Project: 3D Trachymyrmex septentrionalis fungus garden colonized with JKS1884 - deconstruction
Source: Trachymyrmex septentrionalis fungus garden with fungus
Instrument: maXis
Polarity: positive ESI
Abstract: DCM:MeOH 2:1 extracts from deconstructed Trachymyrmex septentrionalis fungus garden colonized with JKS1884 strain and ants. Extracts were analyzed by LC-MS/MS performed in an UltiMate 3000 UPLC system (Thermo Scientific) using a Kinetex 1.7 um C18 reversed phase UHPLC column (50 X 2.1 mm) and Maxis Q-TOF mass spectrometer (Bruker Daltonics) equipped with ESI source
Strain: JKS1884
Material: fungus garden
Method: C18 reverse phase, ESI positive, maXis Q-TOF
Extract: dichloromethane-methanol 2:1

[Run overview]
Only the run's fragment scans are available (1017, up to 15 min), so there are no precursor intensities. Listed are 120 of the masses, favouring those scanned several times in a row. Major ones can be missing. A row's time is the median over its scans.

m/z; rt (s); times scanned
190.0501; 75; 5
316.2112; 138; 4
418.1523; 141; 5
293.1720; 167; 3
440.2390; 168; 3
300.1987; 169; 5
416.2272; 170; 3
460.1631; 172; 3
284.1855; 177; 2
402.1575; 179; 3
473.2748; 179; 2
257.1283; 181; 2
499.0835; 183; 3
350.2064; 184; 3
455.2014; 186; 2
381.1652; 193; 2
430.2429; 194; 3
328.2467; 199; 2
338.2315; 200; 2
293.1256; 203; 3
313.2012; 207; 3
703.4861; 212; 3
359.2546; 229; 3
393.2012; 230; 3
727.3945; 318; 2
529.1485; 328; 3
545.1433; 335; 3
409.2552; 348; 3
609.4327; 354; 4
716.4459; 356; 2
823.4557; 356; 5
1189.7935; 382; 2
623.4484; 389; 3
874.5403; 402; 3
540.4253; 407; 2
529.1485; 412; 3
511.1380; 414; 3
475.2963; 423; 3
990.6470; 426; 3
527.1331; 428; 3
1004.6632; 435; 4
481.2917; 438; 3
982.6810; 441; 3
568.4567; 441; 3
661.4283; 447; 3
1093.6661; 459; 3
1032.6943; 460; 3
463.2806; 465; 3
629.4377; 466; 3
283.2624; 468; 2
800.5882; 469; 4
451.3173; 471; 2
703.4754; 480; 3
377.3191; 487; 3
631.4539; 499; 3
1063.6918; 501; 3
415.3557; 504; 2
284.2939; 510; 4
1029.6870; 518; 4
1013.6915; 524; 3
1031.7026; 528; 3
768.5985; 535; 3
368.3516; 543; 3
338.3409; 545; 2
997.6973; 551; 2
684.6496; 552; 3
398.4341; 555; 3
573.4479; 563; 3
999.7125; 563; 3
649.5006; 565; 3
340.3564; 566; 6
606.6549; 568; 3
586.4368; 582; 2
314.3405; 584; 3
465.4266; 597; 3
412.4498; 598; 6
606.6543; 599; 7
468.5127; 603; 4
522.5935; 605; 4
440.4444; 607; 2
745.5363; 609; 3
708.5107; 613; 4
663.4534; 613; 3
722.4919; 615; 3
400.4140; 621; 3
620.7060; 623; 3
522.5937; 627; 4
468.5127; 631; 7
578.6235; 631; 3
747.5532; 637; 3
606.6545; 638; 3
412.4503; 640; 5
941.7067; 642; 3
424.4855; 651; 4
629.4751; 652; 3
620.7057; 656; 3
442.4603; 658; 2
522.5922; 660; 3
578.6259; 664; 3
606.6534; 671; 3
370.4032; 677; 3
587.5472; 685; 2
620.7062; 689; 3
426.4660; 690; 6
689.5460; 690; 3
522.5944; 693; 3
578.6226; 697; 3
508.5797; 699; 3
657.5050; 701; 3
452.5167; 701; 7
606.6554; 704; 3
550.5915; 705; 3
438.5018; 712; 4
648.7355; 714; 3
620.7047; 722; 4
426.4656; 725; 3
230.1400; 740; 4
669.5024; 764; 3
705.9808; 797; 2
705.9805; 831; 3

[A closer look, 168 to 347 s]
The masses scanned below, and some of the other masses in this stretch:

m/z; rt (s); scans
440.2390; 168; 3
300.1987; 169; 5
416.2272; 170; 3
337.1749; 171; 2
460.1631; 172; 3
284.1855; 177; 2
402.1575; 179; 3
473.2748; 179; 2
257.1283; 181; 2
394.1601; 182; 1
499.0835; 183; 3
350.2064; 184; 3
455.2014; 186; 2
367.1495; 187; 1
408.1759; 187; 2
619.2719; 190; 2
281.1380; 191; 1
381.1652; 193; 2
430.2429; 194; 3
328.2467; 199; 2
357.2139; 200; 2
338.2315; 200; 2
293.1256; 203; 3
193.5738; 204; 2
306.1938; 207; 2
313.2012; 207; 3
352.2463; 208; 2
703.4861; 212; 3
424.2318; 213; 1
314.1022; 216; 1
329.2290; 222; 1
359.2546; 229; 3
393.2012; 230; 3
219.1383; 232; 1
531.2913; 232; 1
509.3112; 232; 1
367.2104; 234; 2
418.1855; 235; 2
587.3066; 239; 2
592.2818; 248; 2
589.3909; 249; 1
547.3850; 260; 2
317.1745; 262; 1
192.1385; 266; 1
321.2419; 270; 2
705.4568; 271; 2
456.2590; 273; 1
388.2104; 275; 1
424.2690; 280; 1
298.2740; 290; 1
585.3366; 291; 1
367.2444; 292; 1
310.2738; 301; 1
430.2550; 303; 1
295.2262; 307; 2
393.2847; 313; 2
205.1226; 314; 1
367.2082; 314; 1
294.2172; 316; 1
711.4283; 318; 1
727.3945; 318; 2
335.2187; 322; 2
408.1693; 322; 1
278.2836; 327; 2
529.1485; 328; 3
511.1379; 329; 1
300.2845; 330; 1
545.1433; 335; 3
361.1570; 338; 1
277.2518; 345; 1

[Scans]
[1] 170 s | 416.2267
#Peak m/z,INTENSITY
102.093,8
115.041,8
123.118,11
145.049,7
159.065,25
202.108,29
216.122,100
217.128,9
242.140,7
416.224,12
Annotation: Likely formula C20H33NO8 ([M+H]+, ion C20H34NO8+).
Chance of each structure for C20H33NO8 [M+H]+: COC(=O)CCC(=O)OCCN1C(C)(C)CC(OC(=O)CCC(=O)O)CC1(C)C (in silico) (17%); something else (83%)
Peaks: 416.224: C20H34NO8+ precursor; 216.122: C10H18NO4+; 202.108: C9H16NO4+; 159.065: C7H11O4+; 145.049: C6H9O4+; 123.118: C9H15+

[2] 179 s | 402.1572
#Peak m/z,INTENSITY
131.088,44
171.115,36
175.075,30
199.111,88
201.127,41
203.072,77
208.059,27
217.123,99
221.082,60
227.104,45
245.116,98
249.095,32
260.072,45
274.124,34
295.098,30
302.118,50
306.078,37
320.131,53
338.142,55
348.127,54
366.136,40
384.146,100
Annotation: Likely formula C18H27NO7S ([M+H]+, ion C18H28NO7S+).
Peaks: 384.146: C18H26NO6S+; 366.136: C18H24NO5S+; 348.127: C18H22NO4S+; 338.142: C17H24NO4S+; 320.131: C17H22NO3S+; 306.078: C12H18O7S+•; 302.118: C14H22O5S+•; 260.072: C11H16O5S+•; 249.095: C14H17O2S+; 245.116: C15H17O3+; 221.082: C12H13O4+; 217.123: C14H17O2+; 203.072: C15H9N+•; 201.127: C14H17O+; 199.111: C14H15O+; 175.075: C11H11O2+

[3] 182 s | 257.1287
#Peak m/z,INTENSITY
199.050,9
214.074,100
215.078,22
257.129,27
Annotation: Ion formula C15H17N2O2+; adduct and structure open.
Peaks: 257.129: C15H17N2O2+ precursor; 214.074: C12H10N2O2+•; 199.050: C11H7N2O2+

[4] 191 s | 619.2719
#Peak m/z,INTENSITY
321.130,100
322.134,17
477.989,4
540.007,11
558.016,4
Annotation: Ion formula C30H44NaO12+; adduct and structure open.
Peaks: 321.130: C15H22NaO6+

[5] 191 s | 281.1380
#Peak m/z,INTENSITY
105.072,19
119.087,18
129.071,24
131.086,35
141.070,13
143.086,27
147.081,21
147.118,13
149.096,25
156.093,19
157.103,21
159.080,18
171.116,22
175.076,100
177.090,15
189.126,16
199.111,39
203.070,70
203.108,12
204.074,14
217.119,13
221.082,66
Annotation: Ion formula C15H21O5+; adduct and structure open. Likely class: Prenol lipids.
Peaks: 221.082: C12H13O4+; 203.108: C13H15O2+; 203.070: C12H11O3+; 199.111: C14H15O+; 175.076: C11H11O2+; 171.116: C13H15+; 159.080: C11H11O+; 156.093: C12H12+•; 149.096: C10H13O+; 147.118: C11H15+; 147.081: C10H11O+; 143.086: C11H11+; 141.070: C11H9+; 131.086: C10H11+; 129.071: C10H9+

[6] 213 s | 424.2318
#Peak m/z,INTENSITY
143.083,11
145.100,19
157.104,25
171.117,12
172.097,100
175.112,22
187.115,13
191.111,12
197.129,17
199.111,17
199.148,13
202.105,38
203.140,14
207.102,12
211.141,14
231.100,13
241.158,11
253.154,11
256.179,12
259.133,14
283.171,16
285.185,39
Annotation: Ion formula C22H34NO7+; adduct and structure open.
Peaks: 285.185: C19H25O2+; 283.171: C19H23O2+; 259.133: C16H19O3+; 241.158: C17H21O+; 207.102: C12H15O3+; 199.148: C15H19+; 199.111: C14H15O+; 175.112: C12H15O+; 172.097: C8H14NO3+; 171.117: C13H15+

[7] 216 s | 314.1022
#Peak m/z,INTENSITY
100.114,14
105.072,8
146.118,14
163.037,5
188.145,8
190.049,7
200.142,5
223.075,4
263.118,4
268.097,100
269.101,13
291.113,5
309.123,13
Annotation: Likely formula C17H15NO5 ([M+H]+, ion C17H16NO5+).
Chance of each structure for C17H15NO5 [M+H]+: O=C(O)C(Cc1ccccc1)N1Cc2c(O)cc(O)cc2C1=O (in silico) (19%); something else (81%)
Peaks: 268.097: C16H14NO3+; 223.075: C15H11O2+

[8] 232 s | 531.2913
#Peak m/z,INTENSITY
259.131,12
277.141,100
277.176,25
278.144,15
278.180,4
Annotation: Ion formula C28H44NaO8+; adduct and structure open.
Peaks: 277.141: C14H22NaO4+; 259.131: C14H20NaO3+

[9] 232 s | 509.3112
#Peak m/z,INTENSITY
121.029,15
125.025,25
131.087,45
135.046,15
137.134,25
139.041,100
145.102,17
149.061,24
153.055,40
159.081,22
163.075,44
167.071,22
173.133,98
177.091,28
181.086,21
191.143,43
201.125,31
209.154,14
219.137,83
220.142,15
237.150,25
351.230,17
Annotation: Ion formula C28H45O8+; adduct and structure open.
Peaks: 219.137: C14H19O2+; 209.154: C13H21O2+; 191.143: C13H19O+; 181.086: C10H13O3+; 177.091: C11H13O2+; 173.133: C13H17+; 167.071: C9H11O3+; 163.075: C10H11O2+; 159.081: C11H11O+; 153.055: C8H9O3+; 145.102: C11H13+; 131.087: C10H11+; 121.029: C7H5O2+

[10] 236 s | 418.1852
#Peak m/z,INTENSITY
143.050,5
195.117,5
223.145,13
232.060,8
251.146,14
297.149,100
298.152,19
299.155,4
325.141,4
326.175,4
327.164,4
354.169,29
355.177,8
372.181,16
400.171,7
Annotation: Likely formula C22H27NO7 ([M+H]+, ion C22H28NO7+).
Peaks: 372.181: C21H26NO5+; 354.169: C21H24NO4+; 326.175: C20H24NO3+; 297.149: C19H21O3+; 232.060: C12H10NO4+; 195.117: C15H15+

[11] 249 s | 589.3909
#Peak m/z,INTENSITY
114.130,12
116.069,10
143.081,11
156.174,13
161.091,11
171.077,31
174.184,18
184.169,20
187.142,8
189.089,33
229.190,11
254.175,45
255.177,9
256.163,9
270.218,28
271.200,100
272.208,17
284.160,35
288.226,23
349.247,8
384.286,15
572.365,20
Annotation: Likely formula C27H52N6O8 ([M+H]+, ion C27H53N6O8+). Likely class: Carboxylic acids and derivatives.
Peaks: 572.365: C27H50N5O8+; 384.286: C20H38N3O4+; 284.160: C13H22N3O4+; 272.208: C12H26N5O2+; 270.218: C14H28N3O2+; 256.163: C7H22N5O5+; 254.175: C14H24NO3+; 189.089: C8H9N6+; 184.169: C11H22NO+; 171.077: C7H11N2O3+

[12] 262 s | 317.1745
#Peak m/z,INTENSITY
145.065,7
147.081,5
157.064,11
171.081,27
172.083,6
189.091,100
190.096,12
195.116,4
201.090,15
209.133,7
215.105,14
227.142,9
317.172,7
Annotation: Likely formula C19H24O4 ([M+H]+, ion C19H25O4+). Likely class: Prenol lipids.
Peaks: 317.172: C19H25O4+ precursor; 227.142: C16H19O+; 209.133: C16H17+; 195.116: C15H15+; 189.091: C12H13O2+; 171.081: C12H11O+; 147.081: C10H11O+; 145.065: C10H9O+

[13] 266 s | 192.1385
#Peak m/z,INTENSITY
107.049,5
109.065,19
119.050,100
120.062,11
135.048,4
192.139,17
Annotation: Ion formula C12H18NO+; adduct and structure open. Likely class: Benzene and substituted derivatives.
Peaks: 192.139: C12H18NO+ precursor; 119.050: C8H7O+; 109.065: C7H9O+; 107.049: C7H7O+

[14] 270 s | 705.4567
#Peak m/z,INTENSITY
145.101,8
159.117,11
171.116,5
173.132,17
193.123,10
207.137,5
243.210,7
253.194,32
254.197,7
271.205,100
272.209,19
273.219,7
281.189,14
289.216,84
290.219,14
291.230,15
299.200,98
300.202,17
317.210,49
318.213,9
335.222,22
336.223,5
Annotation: Tentative composition C40H65O10+. This ion alone may not settle the call.
Peaks: 335.222: C20H31O4+; 317.210: C20H29O3+; 299.200: C20H27O2+; 291.230: C19H31O2+; 289.216: C19H29O2+; 281.189: C20H25O+; 271.205: C19H27O+; 253.194: C19H25+; 243.210: C18H27+; 207.137: C13H19O2+; 193.123: C12H17O2+; 173.132: C13H17+; 171.116: C13H15+; 159.117: C12H15+; 145.101: C11H13+

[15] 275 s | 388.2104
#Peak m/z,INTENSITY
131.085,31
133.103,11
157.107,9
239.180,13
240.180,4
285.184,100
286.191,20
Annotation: Tentative composition C22H30NO5+.
Peaks: 286.191: C19H26O2+•; 285.184: C19H25O2+; 239.180: C18H23+; 131.085: C10H11+

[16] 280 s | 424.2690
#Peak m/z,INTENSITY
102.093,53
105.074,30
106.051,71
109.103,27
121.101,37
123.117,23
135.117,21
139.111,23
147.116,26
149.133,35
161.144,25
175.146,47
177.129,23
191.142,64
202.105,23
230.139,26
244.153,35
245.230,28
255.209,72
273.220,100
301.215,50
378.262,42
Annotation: Ion formula C23H38NO6+; adduct and structure open.

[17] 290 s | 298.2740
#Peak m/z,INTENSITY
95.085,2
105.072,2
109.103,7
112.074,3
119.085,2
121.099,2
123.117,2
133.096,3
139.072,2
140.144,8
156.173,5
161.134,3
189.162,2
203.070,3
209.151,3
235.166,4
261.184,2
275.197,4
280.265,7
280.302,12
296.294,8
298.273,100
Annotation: Ion formula C18H36NO2+; adduct and structure open.

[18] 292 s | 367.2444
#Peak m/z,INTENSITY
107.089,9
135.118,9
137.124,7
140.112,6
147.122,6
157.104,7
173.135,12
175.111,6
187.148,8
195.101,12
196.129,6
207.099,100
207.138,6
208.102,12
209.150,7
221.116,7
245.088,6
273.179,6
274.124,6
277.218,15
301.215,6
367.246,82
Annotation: No formula scored well. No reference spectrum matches.

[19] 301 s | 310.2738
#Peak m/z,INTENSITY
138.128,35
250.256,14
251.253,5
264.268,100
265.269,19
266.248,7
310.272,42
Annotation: Tentative composition C19H36NO2+. A better scan would help confirm this.
Peaks: 310.272: C19H36NO2+ precursor; 266.248: C17H32NO+; 264.268: C18H34N+; 138.128: C9H16N+

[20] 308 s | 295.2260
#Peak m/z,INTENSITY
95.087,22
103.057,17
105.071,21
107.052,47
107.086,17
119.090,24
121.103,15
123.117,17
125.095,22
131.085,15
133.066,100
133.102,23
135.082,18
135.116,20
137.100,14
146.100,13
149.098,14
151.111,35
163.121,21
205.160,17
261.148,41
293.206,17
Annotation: Tentative composition C18H31O3+. Much of the strong signal is not assigned to this ion.

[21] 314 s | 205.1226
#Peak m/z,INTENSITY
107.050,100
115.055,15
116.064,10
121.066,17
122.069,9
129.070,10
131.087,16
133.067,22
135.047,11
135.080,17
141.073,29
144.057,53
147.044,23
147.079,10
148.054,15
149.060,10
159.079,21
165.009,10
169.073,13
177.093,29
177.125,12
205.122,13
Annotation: Tentative composition C13H17O2+.
Peaks: 205.122: C13H17O2+ precursor; 149.060: C9H9O2+; 147.044: C9H7O2+; 144.057: C10H8O+•; 135.080: C9H11O+; 131.087: C10H11+; 129.070: C10H9+; 121.066: C8H9O+; 107.050: C7H7O+

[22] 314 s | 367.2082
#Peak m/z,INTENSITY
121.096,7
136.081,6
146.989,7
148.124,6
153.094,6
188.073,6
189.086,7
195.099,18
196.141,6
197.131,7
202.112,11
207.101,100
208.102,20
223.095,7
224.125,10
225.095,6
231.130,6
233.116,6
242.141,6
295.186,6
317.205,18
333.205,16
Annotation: Ion formula C18H32NaO6+; adduct and structure open. A better scan would help confirm this.

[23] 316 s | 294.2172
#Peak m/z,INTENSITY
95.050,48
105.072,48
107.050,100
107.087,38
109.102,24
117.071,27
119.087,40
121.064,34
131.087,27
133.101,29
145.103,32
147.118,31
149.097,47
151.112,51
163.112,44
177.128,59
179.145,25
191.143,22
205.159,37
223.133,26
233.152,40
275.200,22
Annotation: Fragments with one fitting formula: 151.112 C10H15O+, 149.097 C10H13O+, 147.118 C11H15+, 133.101 C10H13+, 117.071 C9H9+, 109.102 C8H13+, 95.050 C6H7O+. No formula scored well. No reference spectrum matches.

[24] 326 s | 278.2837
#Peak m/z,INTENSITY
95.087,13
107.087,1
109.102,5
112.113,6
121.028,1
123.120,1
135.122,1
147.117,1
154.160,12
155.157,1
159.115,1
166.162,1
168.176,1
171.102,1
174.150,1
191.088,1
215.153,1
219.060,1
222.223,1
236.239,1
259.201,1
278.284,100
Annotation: Likely formula C19H35N ([M+H]+, ion C19H36N+).
Peaks: 278.284: C19H36N+ precursor; 222.223: C15H28N+; 168.176: C11H22N+; 154.160: C10H20N+; 147.117: C11H15+; 112.113: C7H14N+; 109.102: C8H13+

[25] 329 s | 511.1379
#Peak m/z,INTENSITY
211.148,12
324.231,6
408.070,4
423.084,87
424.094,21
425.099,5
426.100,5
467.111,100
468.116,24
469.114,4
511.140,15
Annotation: Ion formula C30H23O8+; adduct and structure open. This ion alone may not settle the call.

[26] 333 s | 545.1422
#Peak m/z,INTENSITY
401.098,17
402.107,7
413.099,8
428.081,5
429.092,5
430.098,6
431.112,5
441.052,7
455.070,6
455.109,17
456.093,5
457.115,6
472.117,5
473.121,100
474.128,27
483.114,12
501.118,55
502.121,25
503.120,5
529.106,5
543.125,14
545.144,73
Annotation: Tentative composition C30H25O10+.
Peaks: 545.144: C30H25O10+ precursor; 501.118: C28H21O9+; 473.121: C27H21O8+; 431.112: C25H19O7+

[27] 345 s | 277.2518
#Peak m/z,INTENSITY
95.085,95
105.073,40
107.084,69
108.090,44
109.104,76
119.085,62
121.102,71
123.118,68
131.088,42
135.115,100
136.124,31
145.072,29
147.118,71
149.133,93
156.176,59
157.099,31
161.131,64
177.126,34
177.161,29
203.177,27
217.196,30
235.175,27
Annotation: Tentative composition C19H33O+. Much of the strong signal is not assigned to this ion.

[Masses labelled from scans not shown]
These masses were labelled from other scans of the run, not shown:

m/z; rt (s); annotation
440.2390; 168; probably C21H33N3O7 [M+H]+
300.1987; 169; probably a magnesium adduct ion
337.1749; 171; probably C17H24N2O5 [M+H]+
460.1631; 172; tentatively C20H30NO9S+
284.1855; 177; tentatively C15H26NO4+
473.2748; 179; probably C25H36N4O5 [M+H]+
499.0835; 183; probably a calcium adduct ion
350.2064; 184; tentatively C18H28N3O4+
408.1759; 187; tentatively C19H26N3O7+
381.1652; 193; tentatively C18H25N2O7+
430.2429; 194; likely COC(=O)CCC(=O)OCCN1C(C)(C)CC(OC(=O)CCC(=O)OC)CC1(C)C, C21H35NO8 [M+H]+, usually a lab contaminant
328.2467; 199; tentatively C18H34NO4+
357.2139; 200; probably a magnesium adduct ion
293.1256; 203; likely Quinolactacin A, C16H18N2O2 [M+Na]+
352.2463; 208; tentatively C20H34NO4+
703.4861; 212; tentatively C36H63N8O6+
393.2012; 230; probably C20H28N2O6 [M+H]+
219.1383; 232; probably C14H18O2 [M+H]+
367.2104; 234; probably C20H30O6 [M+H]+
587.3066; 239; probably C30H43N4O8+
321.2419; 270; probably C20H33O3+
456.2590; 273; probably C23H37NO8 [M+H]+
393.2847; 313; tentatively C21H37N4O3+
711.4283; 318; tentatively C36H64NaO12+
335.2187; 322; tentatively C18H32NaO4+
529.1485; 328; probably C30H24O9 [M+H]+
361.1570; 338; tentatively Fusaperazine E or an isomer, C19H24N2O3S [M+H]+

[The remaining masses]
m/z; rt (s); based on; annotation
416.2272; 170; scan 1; probably C20H33NO8 [M+H]+
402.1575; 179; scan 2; probably C18H27NO7S [M+H]+
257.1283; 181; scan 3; C15H17N2O2+
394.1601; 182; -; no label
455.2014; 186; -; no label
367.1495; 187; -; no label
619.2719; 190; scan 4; C30H44NaO12+
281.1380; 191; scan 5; C15H21O5+
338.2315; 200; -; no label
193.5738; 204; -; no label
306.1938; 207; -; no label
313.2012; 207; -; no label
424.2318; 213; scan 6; C22H34NO7+
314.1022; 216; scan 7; probably C17H15NO5 [M+H]+
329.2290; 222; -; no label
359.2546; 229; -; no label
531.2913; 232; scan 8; C28H44NaO8+
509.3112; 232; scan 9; C28H45O8+
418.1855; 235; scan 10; probably C22H27NO7 [M+H]+
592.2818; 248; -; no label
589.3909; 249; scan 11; probably C27H52N6O8 [M+H]+
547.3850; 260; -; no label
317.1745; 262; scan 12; probably C19H24O4 [M+H]+
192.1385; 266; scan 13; C12H18NO+
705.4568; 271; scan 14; tentatively C40H65O10+
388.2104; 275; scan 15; tentatively C22H30NO5+
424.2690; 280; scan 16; probably C23H38NO6+
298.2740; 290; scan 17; probably C18H36NO2+
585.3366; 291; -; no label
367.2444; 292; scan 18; no label
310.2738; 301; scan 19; tentatively C19H36NO2+
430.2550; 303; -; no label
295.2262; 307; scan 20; tentatively C18H31O3+ (the spectrum may be mixed)
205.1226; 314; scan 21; tentatively C13H17O2+
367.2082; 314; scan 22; probably C18H32NaO6+
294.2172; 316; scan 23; no label
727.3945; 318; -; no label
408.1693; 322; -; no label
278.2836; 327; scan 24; probably C19H35N [M+H]+
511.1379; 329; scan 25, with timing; probably [M+H-H2O]+ of the molecule that gives 529.1485 (C30H24O9)
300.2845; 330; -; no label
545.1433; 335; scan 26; tentatively C30H25O10+
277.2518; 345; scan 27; tentatively C19H33O+ (the spectrum may be mixed)

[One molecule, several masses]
- At 328 s, 2 masses probably come from one molecule, C30H24O9: 529.1485 [M+H]+ and 511.1379 [M+H-H2O]+.